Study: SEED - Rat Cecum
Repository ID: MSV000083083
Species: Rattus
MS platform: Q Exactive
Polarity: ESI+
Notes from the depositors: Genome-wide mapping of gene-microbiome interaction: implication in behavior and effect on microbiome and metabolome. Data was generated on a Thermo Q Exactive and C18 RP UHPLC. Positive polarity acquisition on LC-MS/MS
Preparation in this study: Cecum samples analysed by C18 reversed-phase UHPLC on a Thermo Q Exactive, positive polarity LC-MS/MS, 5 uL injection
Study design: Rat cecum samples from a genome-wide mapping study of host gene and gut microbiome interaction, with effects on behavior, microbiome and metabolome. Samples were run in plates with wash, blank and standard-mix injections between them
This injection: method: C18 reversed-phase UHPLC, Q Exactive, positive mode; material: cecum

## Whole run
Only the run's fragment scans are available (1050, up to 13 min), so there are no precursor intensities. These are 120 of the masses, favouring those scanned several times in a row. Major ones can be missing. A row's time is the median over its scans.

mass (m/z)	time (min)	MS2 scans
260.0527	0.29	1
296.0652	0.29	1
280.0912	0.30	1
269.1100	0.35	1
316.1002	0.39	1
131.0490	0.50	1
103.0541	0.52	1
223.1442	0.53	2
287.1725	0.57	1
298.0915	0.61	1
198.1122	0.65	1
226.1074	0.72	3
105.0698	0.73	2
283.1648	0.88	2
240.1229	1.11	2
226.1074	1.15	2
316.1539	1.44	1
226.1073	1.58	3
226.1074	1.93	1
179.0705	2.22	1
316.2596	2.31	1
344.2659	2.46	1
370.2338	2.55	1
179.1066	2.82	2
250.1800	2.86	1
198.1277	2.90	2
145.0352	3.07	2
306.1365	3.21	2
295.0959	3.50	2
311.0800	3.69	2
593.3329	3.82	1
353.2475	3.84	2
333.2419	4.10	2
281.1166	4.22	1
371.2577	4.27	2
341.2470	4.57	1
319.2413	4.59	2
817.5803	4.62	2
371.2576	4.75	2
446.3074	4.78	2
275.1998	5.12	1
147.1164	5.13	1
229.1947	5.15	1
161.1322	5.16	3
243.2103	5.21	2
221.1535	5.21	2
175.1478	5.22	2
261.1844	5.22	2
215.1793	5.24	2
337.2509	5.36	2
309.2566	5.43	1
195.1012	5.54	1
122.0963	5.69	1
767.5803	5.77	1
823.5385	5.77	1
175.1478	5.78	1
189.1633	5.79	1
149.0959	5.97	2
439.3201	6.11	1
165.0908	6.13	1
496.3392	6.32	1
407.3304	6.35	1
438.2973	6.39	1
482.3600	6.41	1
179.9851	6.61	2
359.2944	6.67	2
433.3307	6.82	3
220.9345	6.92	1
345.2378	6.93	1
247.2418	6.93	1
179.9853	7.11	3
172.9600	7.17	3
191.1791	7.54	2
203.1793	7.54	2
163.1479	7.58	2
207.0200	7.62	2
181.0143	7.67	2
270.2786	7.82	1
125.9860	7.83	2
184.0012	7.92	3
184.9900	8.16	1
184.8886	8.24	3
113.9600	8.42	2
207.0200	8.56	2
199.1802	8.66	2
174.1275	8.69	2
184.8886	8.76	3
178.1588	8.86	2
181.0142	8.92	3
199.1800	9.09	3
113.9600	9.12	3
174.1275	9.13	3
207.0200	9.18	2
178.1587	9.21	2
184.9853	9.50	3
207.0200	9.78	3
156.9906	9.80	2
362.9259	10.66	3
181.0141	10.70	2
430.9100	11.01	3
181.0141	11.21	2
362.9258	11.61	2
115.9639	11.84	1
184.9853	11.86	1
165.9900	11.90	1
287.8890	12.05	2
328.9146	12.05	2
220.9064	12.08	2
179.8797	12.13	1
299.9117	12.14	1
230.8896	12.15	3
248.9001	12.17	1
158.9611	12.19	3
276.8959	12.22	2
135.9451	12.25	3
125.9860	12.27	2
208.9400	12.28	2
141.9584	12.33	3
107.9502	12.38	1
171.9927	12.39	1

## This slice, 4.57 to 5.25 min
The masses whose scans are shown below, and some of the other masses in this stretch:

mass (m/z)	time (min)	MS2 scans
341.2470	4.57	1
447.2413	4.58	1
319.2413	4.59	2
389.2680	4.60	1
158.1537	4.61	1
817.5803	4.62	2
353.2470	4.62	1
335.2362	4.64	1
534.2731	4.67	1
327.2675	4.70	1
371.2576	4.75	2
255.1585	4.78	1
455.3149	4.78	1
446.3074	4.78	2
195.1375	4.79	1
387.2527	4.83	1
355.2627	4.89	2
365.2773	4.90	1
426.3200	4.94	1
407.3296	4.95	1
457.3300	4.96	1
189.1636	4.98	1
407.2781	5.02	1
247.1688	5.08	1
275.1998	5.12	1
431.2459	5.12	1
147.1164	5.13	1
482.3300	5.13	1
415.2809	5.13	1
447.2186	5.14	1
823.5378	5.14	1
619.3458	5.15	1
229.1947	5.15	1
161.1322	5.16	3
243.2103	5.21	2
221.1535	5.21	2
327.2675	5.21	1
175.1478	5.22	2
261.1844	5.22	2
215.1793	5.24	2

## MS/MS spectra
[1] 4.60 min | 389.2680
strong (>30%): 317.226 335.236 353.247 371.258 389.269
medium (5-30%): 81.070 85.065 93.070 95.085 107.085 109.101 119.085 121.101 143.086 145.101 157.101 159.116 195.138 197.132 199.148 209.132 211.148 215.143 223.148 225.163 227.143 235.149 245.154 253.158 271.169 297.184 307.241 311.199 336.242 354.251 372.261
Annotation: The ion is C24H37O4+.
Fragment ions: m/z 389.269 C24H37O4+ precursor; m/z 371.258 C24H35O3+ (H2O lost); m/z 353.247 C24H33O2+ (2 H2O lost); m/z 335.236 C24H31O+ (3 H2O lost); m/z 317.226 C24H29+; m/z 311.199 C21H27O2+; m/z 307.241 C23H31+; m/z 271.169 C18H23O2+ (C6H14O2 lost); m/z 245.154 C16H21O2+ (C8H16O2 lost); m/z 227.143 C16H19O+ (C8H18O3 lost); m/z 225.163 C17H21+ (C7H16O4 lost); m/z 215.143 C15H19O+ (C9H18O3 lost); m/z 211.148 C16H19+ (C8H18O4 lost); m/z 209.132 C16H17+; m/z 199.148 C15H19+ (C9H18O4 lost); m/z 197.132 C15H17+ (C9H20O4 lost); m/z 195.138 C12H19O2+ (C12H18O2 lost); m/z 159.116 C12H15+; m/z 157.101 C12H13+; m/z 145.101 C11H13+; m/z 143.086 C11H11+; m/z 121.101 C9H13+; m/z 119.085 C9H11+; m/z 109.101 C8H13+; m/z 107.085 C8H11+; m/z 95.085 C7H11+; m/z 93.070 C7H9+; m/z 85.065 C5H9O+; m/z 81.070 C6H9+

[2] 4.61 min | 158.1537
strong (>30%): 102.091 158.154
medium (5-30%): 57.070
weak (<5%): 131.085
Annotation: Ion C9H20NO+, likely [M+H]+ of C9H19NO; structure open.
Fragment ions: m/z 158.154 C9H20NO+ precursor; m/z 102.091 C5H12NO+ (C4H8 lost); m/z 57.070 C4H9+ (C5H11NO lost)

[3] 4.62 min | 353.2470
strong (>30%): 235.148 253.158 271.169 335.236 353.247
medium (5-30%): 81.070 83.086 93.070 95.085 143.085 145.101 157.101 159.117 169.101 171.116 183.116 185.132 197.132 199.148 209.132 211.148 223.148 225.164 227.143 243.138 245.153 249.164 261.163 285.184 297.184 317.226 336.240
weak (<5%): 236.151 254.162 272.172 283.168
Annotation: The ion is C24H33O2+.
Fragment ions: m/z 353.247 C24H33O2+ precursor; m/z 335.236 C24H31O+ (H2O lost); m/z 317.226 C24H29+ (2 H2O lost); m/z 297.184 C20H25O2+ (C4H8 lost); m/z 285.184 C19H25O2+ (C5H8 lost); m/z 283.168 C19H23O2+ (C5H10 lost); m/z 271.169 C18H23O2+ (C6H10 lost); m/z 253.158 C18H21O+ (C6H12O lost); m/z 249.164 C19H21+ (C5H12O2 lost); m/z 245.153 C16H21O2+ (C8H12 lost); m/z 243.138 C16H19O2+ (C8H14 lost); m/z 235.148 C18H19+ (C6H14O2 lost); m/z 227.143 C16H19O+ (C8H14O lost); m/z 225.164 C17H21+ (C7H12O2 lost); m/z 223.148 C17H19+ (C7H14O2 lost); m/z 211.148 C16H19+ (C8H14O2 lost); m/z 209.132 C16H17+ (C8H16O2 lost); m/z 199.148 C15H19+ (C9H14O2 lost); m/z 197.132 C15H17+ (C9H16O2 lost); m/z 185.132 C14H17+ (C10H16O2 lost); m/z 183.116 C14H15+ (C10H18O2 lost); m/z 171.116 C13H15+ (C11H18O2 lost); m/z 169.101 C13H13+ (C11H20O2 lost); m/z 159.117 C12H15+ (C12H18O2 lost); m/z 157.101 C12H13+ (C12H20O2 lost); m/z 145.101 C11H13+; m/z 143.085 C11H11+; m/z 95.085 C7H11+; m/z 93.070 C7H9+; m/z 83.086 C6H11+; m/z 81.070 C6H9+

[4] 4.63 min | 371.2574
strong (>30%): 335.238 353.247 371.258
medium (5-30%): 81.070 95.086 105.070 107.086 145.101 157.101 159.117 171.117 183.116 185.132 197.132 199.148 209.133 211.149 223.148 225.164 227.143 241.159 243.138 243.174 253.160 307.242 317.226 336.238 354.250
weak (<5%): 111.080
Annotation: The ion is C24H35O3+.
Fragment ions: m/z 371.258 C24H35O3+ precursor; m/z 353.247 C24H33O2+ (H2O lost); m/z 335.238 C24H31O+ (2 H2O lost); m/z 317.226 C24H29+ (3 H2O lost); m/z 307.242 C23H31+ (CH2O2 + H2O lost); m/z 243.174 C17H23O+ (C7H12O2 lost); m/z 243.138 C16H19O2+ (C8H16O lost); m/z 241.159 C17H21O+ (C7H14O2 lost); m/z 227.143 C16H19O+ (C8H16O2 lost); m/z 225.164 C17H21+ (C7H14O3 lost); m/z 223.148 C17H19+ (C7H16O3 lost); m/z 211.149 C16H19+ (C8H16O3 lost); m/z 209.133 C16H17+ (C8H18O3 lost); m/z 199.148 C15H19+ (C9H16O3 lost); m/z 197.132 C15H17+ (C9H18O3 lost); m/z 185.132 C14H17+ (C10H18O3 lost); m/z 183.116 C14H15+ (C10H20O3 lost); m/z 171.117 C13H15+; m/z 159.117 C12H15+; m/z 157.101 C12H13+; m/z 145.101 C11H13+; m/z 111.080 C7H11O+; m/z 107.086 C8H11+; m/z 105.070 C8H9+; m/z 95.086 C7H11+; m/z 81.070 C6H9+

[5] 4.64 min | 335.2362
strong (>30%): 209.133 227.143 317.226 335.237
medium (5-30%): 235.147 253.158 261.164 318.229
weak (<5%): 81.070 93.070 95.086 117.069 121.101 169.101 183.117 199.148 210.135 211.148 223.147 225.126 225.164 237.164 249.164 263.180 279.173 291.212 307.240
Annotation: Tentative composition C24H31O+. Possibly formed in the source.
Fragment ions: m/z 335.237 C24H31O+ precursor; m/z 317.226 C24H29+ (H2O lost); m/z 291.212 C22H27+ (C2H4O lost); m/z 279.173 C20H23O+ (C4H8 lost); m/z 263.180 C20H23+ (C4H8O lost); m/z 261.164 C20H21+ (C4H10O lost); m/z 253.158 C18H21O+ (C6H10 lost); m/z 249.164 C19H21+ (C5H10O lost); m/z 237.164 C18H21+ (C6H10O lost); m/z 235.147 C18H19+ (C6H12O lost); m/z 227.143 C16H19O+ (C8H12 lost); m/z 225.164 C17H21+ (C7H10O lost); m/z 223.147 C17H19+ (C7H12O lost); m/z 211.148 C16H19+ (C8H12O lost); m/z 209.133 C16H17+ (C8H14O lost); m/z 199.148 C15H19+ (C9H12O lost); m/z 183.117 C14H15+ (C10H16O lost); m/z 169.101 C13H13+ (C11H18O lost); m/z 121.101 C9H13+; m/z 95.086 C7H11+; m/z 93.070 C7H9+; m/z 81.070 C6H9+

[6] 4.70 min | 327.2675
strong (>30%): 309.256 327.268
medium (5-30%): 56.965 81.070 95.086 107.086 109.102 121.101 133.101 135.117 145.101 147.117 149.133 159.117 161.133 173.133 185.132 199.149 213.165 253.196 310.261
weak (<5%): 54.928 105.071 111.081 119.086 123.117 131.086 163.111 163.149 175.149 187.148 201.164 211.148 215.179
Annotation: The ion is C23H35O+. Likely class: Steroids and steroid derivatives.
Fragment ions: m/z 327.268 C23H35O+ precursor; m/z 309.256 C23H33+ (H2O lost); m/z 253.196 C19H25+ (C4H10O lost); m/z 215.179 C16H23+ (C7H12O lost); m/z 211.148 C16H19+ (C7H16O lost); m/z 201.164 C15H21+ (C8H14O lost); m/z 199.149 C15H19+ (C8H16O lost); m/z 187.148 C14H19+ (C9H16O lost); m/z 185.132 C14H17+ (C9H18O lost); m/z 175.149 C13H19+ (C10H16O lost); m/z 173.133 C13H17+ (C10H18O lost); m/z 163.111 C11H15O+ (C12H20 lost); m/z 161.133 C12H17+ (C11H18O lost); m/z 159.117 C12H15+ (C11H20O lost); m/z 149.133 C11H17+ (C12H18O lost); m/z 147.117 C11H15+ (C12H20O lost); m/z 145.101 C11H13+ (C12H22O lost); m/z 135.117 C10H15+ (C13H20O lost); m/z 133.101 C10H13+ (C13H22O lost); m/z 131.086 C10H11+ (C13H24O lost); m/z 123.117 C9H15+; m/z 121.101 C9H13+; m/z 119.086 C9H11+; m/z 111.081 C7H11O+; m/z 109.102 C8H13+; m/z 107.086 C8H11+; m/z 105.071 C8H9+; m/z 95.086 C7H11+; m/z 81.070 C6H9+
Structure candidates, most likely first: C#CC(C)C1CCC2C3CC=C4CC(O)CCC4(C)C3CCC12C as [M+H]+, p=11%; C=C1C=CCC23CCC4C(CCC5CC(O)CCC54C)C2CCC13 as [M+H]+, p=4%; CC12CCC(O)CC1=CCC1C2CCC2(C)C(CCCC=O)CCC12 as [M+H-H2O]+, p=3%; other, p=82%

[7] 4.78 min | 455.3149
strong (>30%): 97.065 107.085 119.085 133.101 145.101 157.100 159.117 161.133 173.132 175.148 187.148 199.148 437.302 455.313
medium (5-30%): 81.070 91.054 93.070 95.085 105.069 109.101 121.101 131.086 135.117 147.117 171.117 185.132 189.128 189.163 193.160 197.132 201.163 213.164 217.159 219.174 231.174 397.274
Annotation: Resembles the [M+H-H2O]+ spectrum of enoxolone (CC1(C(=O)O)CCC2(C)CCC3(C)C(=CC(=O)C4C5(C)CCC(O)C(C)(C)C5CCC43C)C2C1, m/z 453.3363); the precursor differs by +O -CH2. That gives C29H43O4+. Treat the relationship as a lead only.
Fragment ions: m/z 455.313 C29H43O4+ precursor; m/z 217.159 C15H21O+; m/z 201.163 C15H21+; m/z 199.148 C15H19+; m/z 189.163 C14H21+; m/z 187.148 C14H19+; m/z 185.132 C14H17+; m/z 175.148 C13H19+; m/z 173.132 C13H17+; m/z 171.117 C13H15+; m/z 161.133 C12H17+; m/z 159.117 C12H15+; m/z 157.100 C12H13+; m/z 147.117 C11H15+; m/z 145.101 C11H13+; m/z 135.117 C10H15+; m/z 133.101 C10H13+; m/z 131.086 C10H11+; m/z 121.101 C9H13+; m/z 119.085 C9H11+; m/z 109.101 C8H13+; m/z 107.085 C8H11+; m/z 105.069 C8H9+; m/z 97.065 C6H9O+; m/z 95.085 C7H11+; m/z 93.070 C7H9+; m/z 91.054 C7H7+; m/z 81.070 C6H9+

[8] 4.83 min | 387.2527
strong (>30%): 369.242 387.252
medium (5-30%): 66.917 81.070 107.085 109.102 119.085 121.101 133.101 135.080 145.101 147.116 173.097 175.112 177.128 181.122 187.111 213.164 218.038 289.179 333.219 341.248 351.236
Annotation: The ion is C24H35O4+.
Fragment ions: m/z 387.252 C24H35O4+ precursor; m/z 369.242 C24H33O3+ (H2O lost); m/z 341.248 C23H33O2+ (CH2O2 lost); m/z 289.179 C18H25O3+ (C6H10O lost); m/z 213.164 C16H21+ (C8H14O4 lost); m/z 187.111 C13H15O+; m/z 181.122 C11H17O2+; m/z 175.112 C12H15O+; m/z 147.116 C11H15+; m/z 145.101 C11H13+; m/z 135.080 C9H11O+; m/z 133.101 C10H13+; m/z 121.101 C9H13+; m/z 119.085 C9H11+; m/z 109.102 C8H13+; m/z 107.085 C8H11+; m/z 81.070 C6H9+

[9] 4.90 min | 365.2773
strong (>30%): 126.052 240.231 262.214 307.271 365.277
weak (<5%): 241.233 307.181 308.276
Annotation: [M+Na]+ of C19H38N2O3: Lauramidopropyl betaine, CCCCCCCCCCCC(=O)NCCC[N+](C)(C)CC(=O)[O-], or an isomer much like it.
Fragment ions: m/z 365.277 C19H38N2NaO3+ precursor; m/z 307.271 C17H36N2NaO+ (C2H2O2 lost); m/z 262.214 C15H29NNaO+ (C4H9NO2 lost); m/z 240.231 C15H30NO+ (C4H8NNaO2 lost); m/z 126.052 C4H9NNaO2+

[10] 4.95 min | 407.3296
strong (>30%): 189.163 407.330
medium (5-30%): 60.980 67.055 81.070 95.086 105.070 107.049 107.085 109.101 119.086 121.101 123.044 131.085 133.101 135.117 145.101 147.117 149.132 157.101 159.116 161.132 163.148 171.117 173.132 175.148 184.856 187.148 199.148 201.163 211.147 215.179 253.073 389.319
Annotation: The ion is C29H43O+.
Fragment ions: m/z 407.330 C29H43O+ precursor; m/z 389.319 C29H41+ (H2O lost); m/z 215.179 C16H23+ (C13H20O lost); m/z 211.147 C16H19+ (C13H24O lost); m/z 201.163 C15H21+; m/z 199.148 C15H19+; m/z 189.163 C14H21+; m/z 187.148 C14H19+; m/z 175.148 C13H19+; m/z 173.132 C13H17+; m/z 171.117 C13H15+; m/z 163.148 C12H19+; m/z 161.132 C12H17+; m/z 159.116 C12H15+; m/z 157.101 C12H13+; m/z 149.132 C11H17+; m/z 147.117 C11H15+; m/z 145.101 C11H13+; m/z 135.117 C10H15+; m/z 133.101 C10H13+; m/z 131.085 C10H11+; m/z 121.101 C9H13+; m/z 119.086 C9H11+; m/z 109.101 C8H13+; m/z 107.085 C8H11+; m/z 107.049 C7H7O+; m/z 105.070 C8H9+; m/z 95.086 C7H11+; m/z 81.070 C6H9+; m/z 67.055 C5H7+

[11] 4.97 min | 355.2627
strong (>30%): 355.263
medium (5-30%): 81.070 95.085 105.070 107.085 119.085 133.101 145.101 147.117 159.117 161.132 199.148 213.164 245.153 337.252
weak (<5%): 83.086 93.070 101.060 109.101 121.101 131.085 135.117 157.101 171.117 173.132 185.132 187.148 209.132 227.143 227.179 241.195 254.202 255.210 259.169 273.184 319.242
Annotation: The ion is C24H35O2+. Possibly formed in the source.
Fragment ions: m/z 355.263 C24H35O2+ precursor; m/z 337.252 C24H33O+ (H2O lost); m/z 319.242 C24H31+ (2 H2O lost); m/z 273.184 C18H25O2+ (C6H10 lost); m/z 259.169 C17H23O2+ (C7H12 lost); m/z 255.210 C19H27+ (C5H8O2 lost); m/z 254.202 C19H26+•; m/z 245.153 C16H21O2+ (C8H14 lost); m/z 241.195 C18H25+ (C6H10O2 lost); m/z 227.179 C17H23+ (C7H12O2 lost); m/z 227.143 C16H19O+ (C8H16O lost); m/z 213.164 C16H21+ (C8H14O2 lost); m/z 209.132 C16H17+ (C8H18O2 lost); m/z 199.148 C15H19+ (C9H16O2 lost); m/z 187.148 C14H19+ (C10H16O2 lost); m/z 185.132 C14H17+ (C10H18O2 lost); m/z 173.132 C13H17+ (C11H18O2 lost); m/z 171.117 C13H15+ (C11H20O2 lost); m/z 161.132 C12H17+ (C12H18O2 lost); m/z 159.117 C12H15+ (C12H20O2 lost); m/z 157.101 C12H13+ (C12H22O2 lost); m/z 147.117 C11H15+; m/z 145.101 C11H13+; m/z 135.117 C10H15+; m/z 133.101 C10H13+; m/z 131.085 C10H11+; m/z 121.101 C9H13+; m/z 119.085 C9H11+; m/z 109.101 C8H13+; m/z 107.085 C8H11+; m/z 105.070 C8H9+; m/z 101.060 C5H9O2+; m/z 95.085 C7H11+; m/z 93.070 C7H9+; m/z 83.086 C6H11+; m/z 81.070 C6H9+

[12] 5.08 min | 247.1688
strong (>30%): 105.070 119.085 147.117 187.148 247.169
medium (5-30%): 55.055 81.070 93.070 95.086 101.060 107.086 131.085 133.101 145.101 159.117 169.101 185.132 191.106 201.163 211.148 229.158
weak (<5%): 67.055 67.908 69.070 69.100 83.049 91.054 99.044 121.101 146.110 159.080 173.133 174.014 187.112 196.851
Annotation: The ion is C16H23O2+.
Fragment ions: m/z 247.169 C16H23O2+ precursor; m/z 229.158 C16H21O+ (H2O lost); m/z 211.148 C16H19+ (2 H2O lost); m/z 201.163 C15H21+ (CH2O2 lost); m/z 191.106 C12H15O2+ (C4H8 lost); m/z 187.148 C14H19+ (C2H4O2 lost); m/z 187.112 C13H15O+ (C3H8O lost); m/z 185.132 C14H17+ (C2H6O2 lost); m/z 173.133 C13H17+ (C3H6O2 lost); m/z 169.101 C13H13+; m/z 159.117 C12H15+ (C4H8O2 lost); m/z 159.080 C11H11O+ (C5H12O lost); m/z 147.117 C11H15+ (C5H8O2 lost); m/z 145.101 C11H13+ (C5H10O2 lost); m/z 133.101 C10H13+ (C6H10O2 lost); m/z 131.085 C10H11+ (C6H12O2 lost); m/z 121.101 C9H13+ (C7H10O2 lost); m/z 119.085 C9H11+ (C7H12O2 lost); m/z 107.086 C8H11+ (C8H12O2 lost); m/z 105.070 C8H9+ (C8H14O2 lost); m/z 101.060 C5H9O2+ (C11H14 lost); m/z 99.044 C5H7O2+ (C11H16 lost); m/z 95.086 C7H11+ (C9H12O2 lost); m/z 93.070 C7H9+ (C9H14O2 lost); m/z 91.054 C7H7+ (C9H16O2 lost); m/z 83.049 C5H7O+ (C11H16O lost); m/z 81.070 C6H9+ (C10H14O2 lost); m/z 69.070 C5H9+ (C11H14O2 lost); m/z 67.055 C5H7+ (C11H16O2 lost); m/z 55.055 C4H7+ (C12H16O2 lost)

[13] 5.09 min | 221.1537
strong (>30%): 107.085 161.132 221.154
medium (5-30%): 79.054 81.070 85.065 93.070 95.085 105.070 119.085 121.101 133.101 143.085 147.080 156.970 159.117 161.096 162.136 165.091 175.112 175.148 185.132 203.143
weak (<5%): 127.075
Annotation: The ion is C14H21O2+.
Fragment ions: m/z 221.154 C14H21O2+ precursor; m/z 203.143 C14H19O+ (H2O lost); m/z 185.132 C14H17+ (2 H2O lost); m/z 175.148 C13H19+ (CH2O2 lost); m/z 175.112 C12H15O+ (C2H6O lost); m/z 165.091 C10H13O2+ (C4H8 lost); m/z 161.132 C12H17+ (C2H4O2 lost); m/z 161.096 C11H13O+ (C3H8O lost); m/z 159.117 C12H15+ (C2H6O2 lost); m/z 147.080 C10H11O+ (C4H10O lost); m/z 143.085 C11H11+; m/z 133.101 C10H13+ (C4H8O2 lost); m/z 127.075 C7H11O2+ (C7H10 lost); m/z 121.101 C9H13+ (C5H8O2 lost); m/z 119.085 C9H11+ (C5H10O2 lost); m/z 107.085 C8H11+ (C6H10O2 lost); m/z 105.070 C8H9+ (C6H12O2 lost); m/z 95.085 C7H11+ (C7H10O2 lost); m/z 93.070 C7H9+ (C7H12O2 lost); m/z 85.065 C5H9O+ (C9H12O lost); m/z 81.070 C6H9+ (C8H12O2 lost); m/z 79.054 C6H7+ (C8H14O2 lost)

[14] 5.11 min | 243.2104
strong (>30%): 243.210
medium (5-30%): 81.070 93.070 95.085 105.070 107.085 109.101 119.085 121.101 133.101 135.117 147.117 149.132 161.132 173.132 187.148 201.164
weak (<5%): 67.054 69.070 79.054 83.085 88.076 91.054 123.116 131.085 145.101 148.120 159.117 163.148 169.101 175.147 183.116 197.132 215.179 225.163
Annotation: The ion is C18H27+.
Fragment ions: m/z 243.210 C18H27+ precursor; m/z 215.179 C16H23+ (C2H4 lost); m/z 201.164 C15H21+ (C3H6 lost); m/z 187.148 C14H19+ (C4H8 lost); m/z 175.147 C13H19+ (C5H8 lost); m/z 173.132 C13H17+ (C5H10 lost); m/z 163.148 C12H19+ (C6H8 lost); m/z 161.132 C12H17+ (C6H10 lost); m/z 159.117 C12H15+ (C6H12 lost); m/z 149.132 C11H17+ (C7H10 lost); m/z 147.117 C11H15+ (C7H12 lost); m/z 145.101 C11H13+ (C7H14 lost); m/z 135.117 C10H15+ (C8H12 lost); m/z 133.101 C10H13+ (C8H14 lost); m/z 131.085 C10H11+ (C8H16 lost); m/z 123.116 C9H15+ (C9H12 lost); m/z 121.101 C9H13+ (C9H14 lost); m/z 119.085 C9H11+ (C9H16 lost); m/z 109.101 C8H13+ (C10H14 lost); m/z 107.085 C8H11+ (C10H16 lost); m/z 105.070 C8H9+ (C10H18 lost); m/z 95.085 C7H11+ (C11H16 lost); m/z 93.070 C7H9+ (C11H18 lost); m/z 91.054 C7H7+ (C11H20 lost); m/z 83.085 C6H11+ (C12H16 lost); m/z 81.070 C6H9+ (C12H18 lost); m/z 79.054 C6H7+ (C12H20 lost); m/z 69.070 C5H9+ (C13H18 lost); m/z 67.054 C5H7+ (C13H20 lost)

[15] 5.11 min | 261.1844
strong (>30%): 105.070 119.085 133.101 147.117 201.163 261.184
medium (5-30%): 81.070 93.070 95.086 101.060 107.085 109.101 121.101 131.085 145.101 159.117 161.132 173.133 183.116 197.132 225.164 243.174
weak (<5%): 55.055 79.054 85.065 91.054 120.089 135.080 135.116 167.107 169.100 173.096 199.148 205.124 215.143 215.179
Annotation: The ion is C17H25O2+.
Fragment ions: m/z 261.184 C17H25O2+ precursor; m/z 243.174 C17H23O+ (H2O lost); m/z 225.164 C17H21+ (2 H2O lost); m/z 215.179 C16H23+ (CH2O2 lost); m/z 215.143 C15H19O+ (C2H6O lost); m/z 201.163 C15H21+ (C2H4O2 lost); m/z 199.148 C15H19+ (C2H6O2 lost); m/z 197.132 C15H17+; m/z 183.116 C14H15+; m/z 173.133 C13H17+ (C4H8O2 lost); m/z 173.096 C12H13O+ (C5H12O lost); m/z 167.107 C10H15O2+ (C7H10 lost); m/z 161.132 C12H17+ (C5H8O2 lost); m/z 159.117 C12H15+ (C5H10O2 lost); m/z 147.117 C11H15+ (C6H10O2 lost); m/z 145.101 C11H13+ (C6H12O2 lost); m/z 135.116 C10H15+ (C7H10O2 lost); m/z 135.080 C9H11O+ (C8H14O lost); m/z 133.101 C10H13+ (C7H12O2 lost); m/z 131.085 C10H11+ (C7H14O2 lost); m/z 121.101 C9H13+ (C8H12O2 lost); m/z 119.085 C9H11+ (C8H14O2 lost); m/z 109.101 C8H13+ (C9H12O2 lost); m/z 107.085 C8H11+ (C9H14O2 lost); m/z 105.070 C8H9+ (C9H16O2 lost); m/z 101.060 C5H9O2+ (C12H16 lost); m/z 95.086 C7H11+ (C10H14O2 lost); m/z 93.070 C7H9+ (C10H16O2 lost); m/z 91.054 C7H7+ (C10H18O2 lost); m/z 85.065 C5H9O+ (C12H16O lost); m/z 81.070 C6H9+ (C11H16O2 lost); m/z 79.054 C6H7+ (C11H18O2 lost); m/z 55.055 C4H7+

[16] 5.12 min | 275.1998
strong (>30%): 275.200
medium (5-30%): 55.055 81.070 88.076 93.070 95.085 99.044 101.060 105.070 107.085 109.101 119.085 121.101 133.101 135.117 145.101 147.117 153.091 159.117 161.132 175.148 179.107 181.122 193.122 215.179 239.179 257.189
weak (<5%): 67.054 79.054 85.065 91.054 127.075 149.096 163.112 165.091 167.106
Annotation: The ion is C18H27O2+.
Fragment ions: m/z 275.200 C18H27O2+ precursor; m/z 257.189 C18H25O+ (H2O lost); m/z 239.179 C18H23+ (2 H2O lost); m/z 215.179 C16H23+ (C2H4O2 lost); m/z 193.122 C12H17O2+ (C6H10 lost); m/z 181.122 C11H17O2+ (C7H10 lost); m/z 179.107 C11H15O2+ (C7H12 lost); m/z 175.148 C13H19+ (C5H8O2 lost); m/z 167.106 C10H15O2+ (C8H12 lost); m/z 165.091 C10H13O2+ (C8H14 lost); m/z 163.112 C11H15O+ (C7H12O lost); m/z 161.132 C12H17+ (C6H10O2 lost); m/z 159.117 C12H15+ (C6H12O2 lost); m/z 153.091 C9H13O2+ (C9H14 lost); m/z 149.096 C10H13O+ (C8H14O lost); m/z 147.117 C11H15+ (C7H12O2 lost); m/z 145.101 C11H13+ (C7H14O2 lost); m/z 135.117 C10H15+ (C8H12O2 lost); m/z 133.101 C10H13+ (C8H14O2 lost); m/z 127.075 C7H11O2+ (C11H16 lost); m/z 121.101 C9H13+ (C9H14O2 lost); m/z 119.085 C9H11+ (C9H16O2 lost); m/z 109.101 C8H13+ (C10H14O2 lost); m/z 107.085 C8H11+ (C10H16O2 lost); m/z 105.070 C8H9+ (C10H18O2 lost); m/z 101.060 C5H9O2+ (C13H18 lost); m/z 99.044 C5H7O2+ (C13H20 lost); m/z 95.085 C7H11+ (C11H16O2 lost); m/z 93.070 C7H9+ (C11H18O2 lost); m/z 91.054 C7H7+ (C11H20O2 lost); m/z 85.065 C5H9O+ (C13H18O lost); m/z 81.070 C6H9+ (C12H18O2 lost); m/z 79.054 C6H7+ (C12H20O2 lost); m/z 67.054 C5H7+; m/z 55.055 C4H7+

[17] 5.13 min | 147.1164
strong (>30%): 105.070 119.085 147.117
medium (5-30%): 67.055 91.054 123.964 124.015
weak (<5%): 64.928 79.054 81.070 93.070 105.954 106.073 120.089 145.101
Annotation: The ion is C11H15+.
Fragment ions: m/z 147.117 C11H15+ precursor; m/z 119.085 C9H11+ (C2H4 lost); m/z 105.070 C8H9+ (C3H6 lost); m/z 93.070 C7H9+ (C4H6 lost); m/z 91.054 C7H7+ (C4H8 lost); m/z 81.070 C6H9+ (C5H6 lost); m/z 79.054 C6H7+ (C5H8 lost); m/z 67.055 C5H7+ (C6H8 lost)

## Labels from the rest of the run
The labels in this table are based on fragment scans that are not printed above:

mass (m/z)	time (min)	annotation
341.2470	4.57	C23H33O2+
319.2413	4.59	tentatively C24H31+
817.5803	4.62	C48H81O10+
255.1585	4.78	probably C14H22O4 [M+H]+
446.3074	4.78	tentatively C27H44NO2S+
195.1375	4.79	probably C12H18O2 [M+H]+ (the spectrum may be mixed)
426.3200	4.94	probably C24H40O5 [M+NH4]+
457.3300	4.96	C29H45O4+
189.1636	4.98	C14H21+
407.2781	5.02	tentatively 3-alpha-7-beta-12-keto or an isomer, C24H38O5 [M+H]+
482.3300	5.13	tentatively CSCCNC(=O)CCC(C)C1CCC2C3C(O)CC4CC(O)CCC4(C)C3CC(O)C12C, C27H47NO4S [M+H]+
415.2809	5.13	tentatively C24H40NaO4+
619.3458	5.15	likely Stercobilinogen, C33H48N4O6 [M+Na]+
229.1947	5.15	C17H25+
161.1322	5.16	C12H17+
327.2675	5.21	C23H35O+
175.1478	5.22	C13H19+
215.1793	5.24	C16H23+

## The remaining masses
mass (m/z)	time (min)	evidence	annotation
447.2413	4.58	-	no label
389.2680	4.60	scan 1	C24H37O4+
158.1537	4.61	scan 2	probably C9H19NO [M+H]+
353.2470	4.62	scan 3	C24H33O2+
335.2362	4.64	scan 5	tentatively C24H31O+
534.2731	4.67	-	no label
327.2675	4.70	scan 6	C23H35O+
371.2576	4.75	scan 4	C24H35O3+
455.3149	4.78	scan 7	C29H43O4+
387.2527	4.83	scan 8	C24H35O4+
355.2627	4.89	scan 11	C24H35O2+
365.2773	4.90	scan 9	Lauramidopropyl betaine or an isomer, C19H38N2O3 [M+Na]+, usually a lab contaminant
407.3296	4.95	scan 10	C29H43O+
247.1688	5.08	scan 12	C16H23O2+
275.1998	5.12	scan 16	C18H27O2+
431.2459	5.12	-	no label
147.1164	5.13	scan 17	C11H15+
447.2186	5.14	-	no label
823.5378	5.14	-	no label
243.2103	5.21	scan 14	C18H27+
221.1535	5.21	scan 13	C14H21O2+
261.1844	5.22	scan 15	C17H25O2+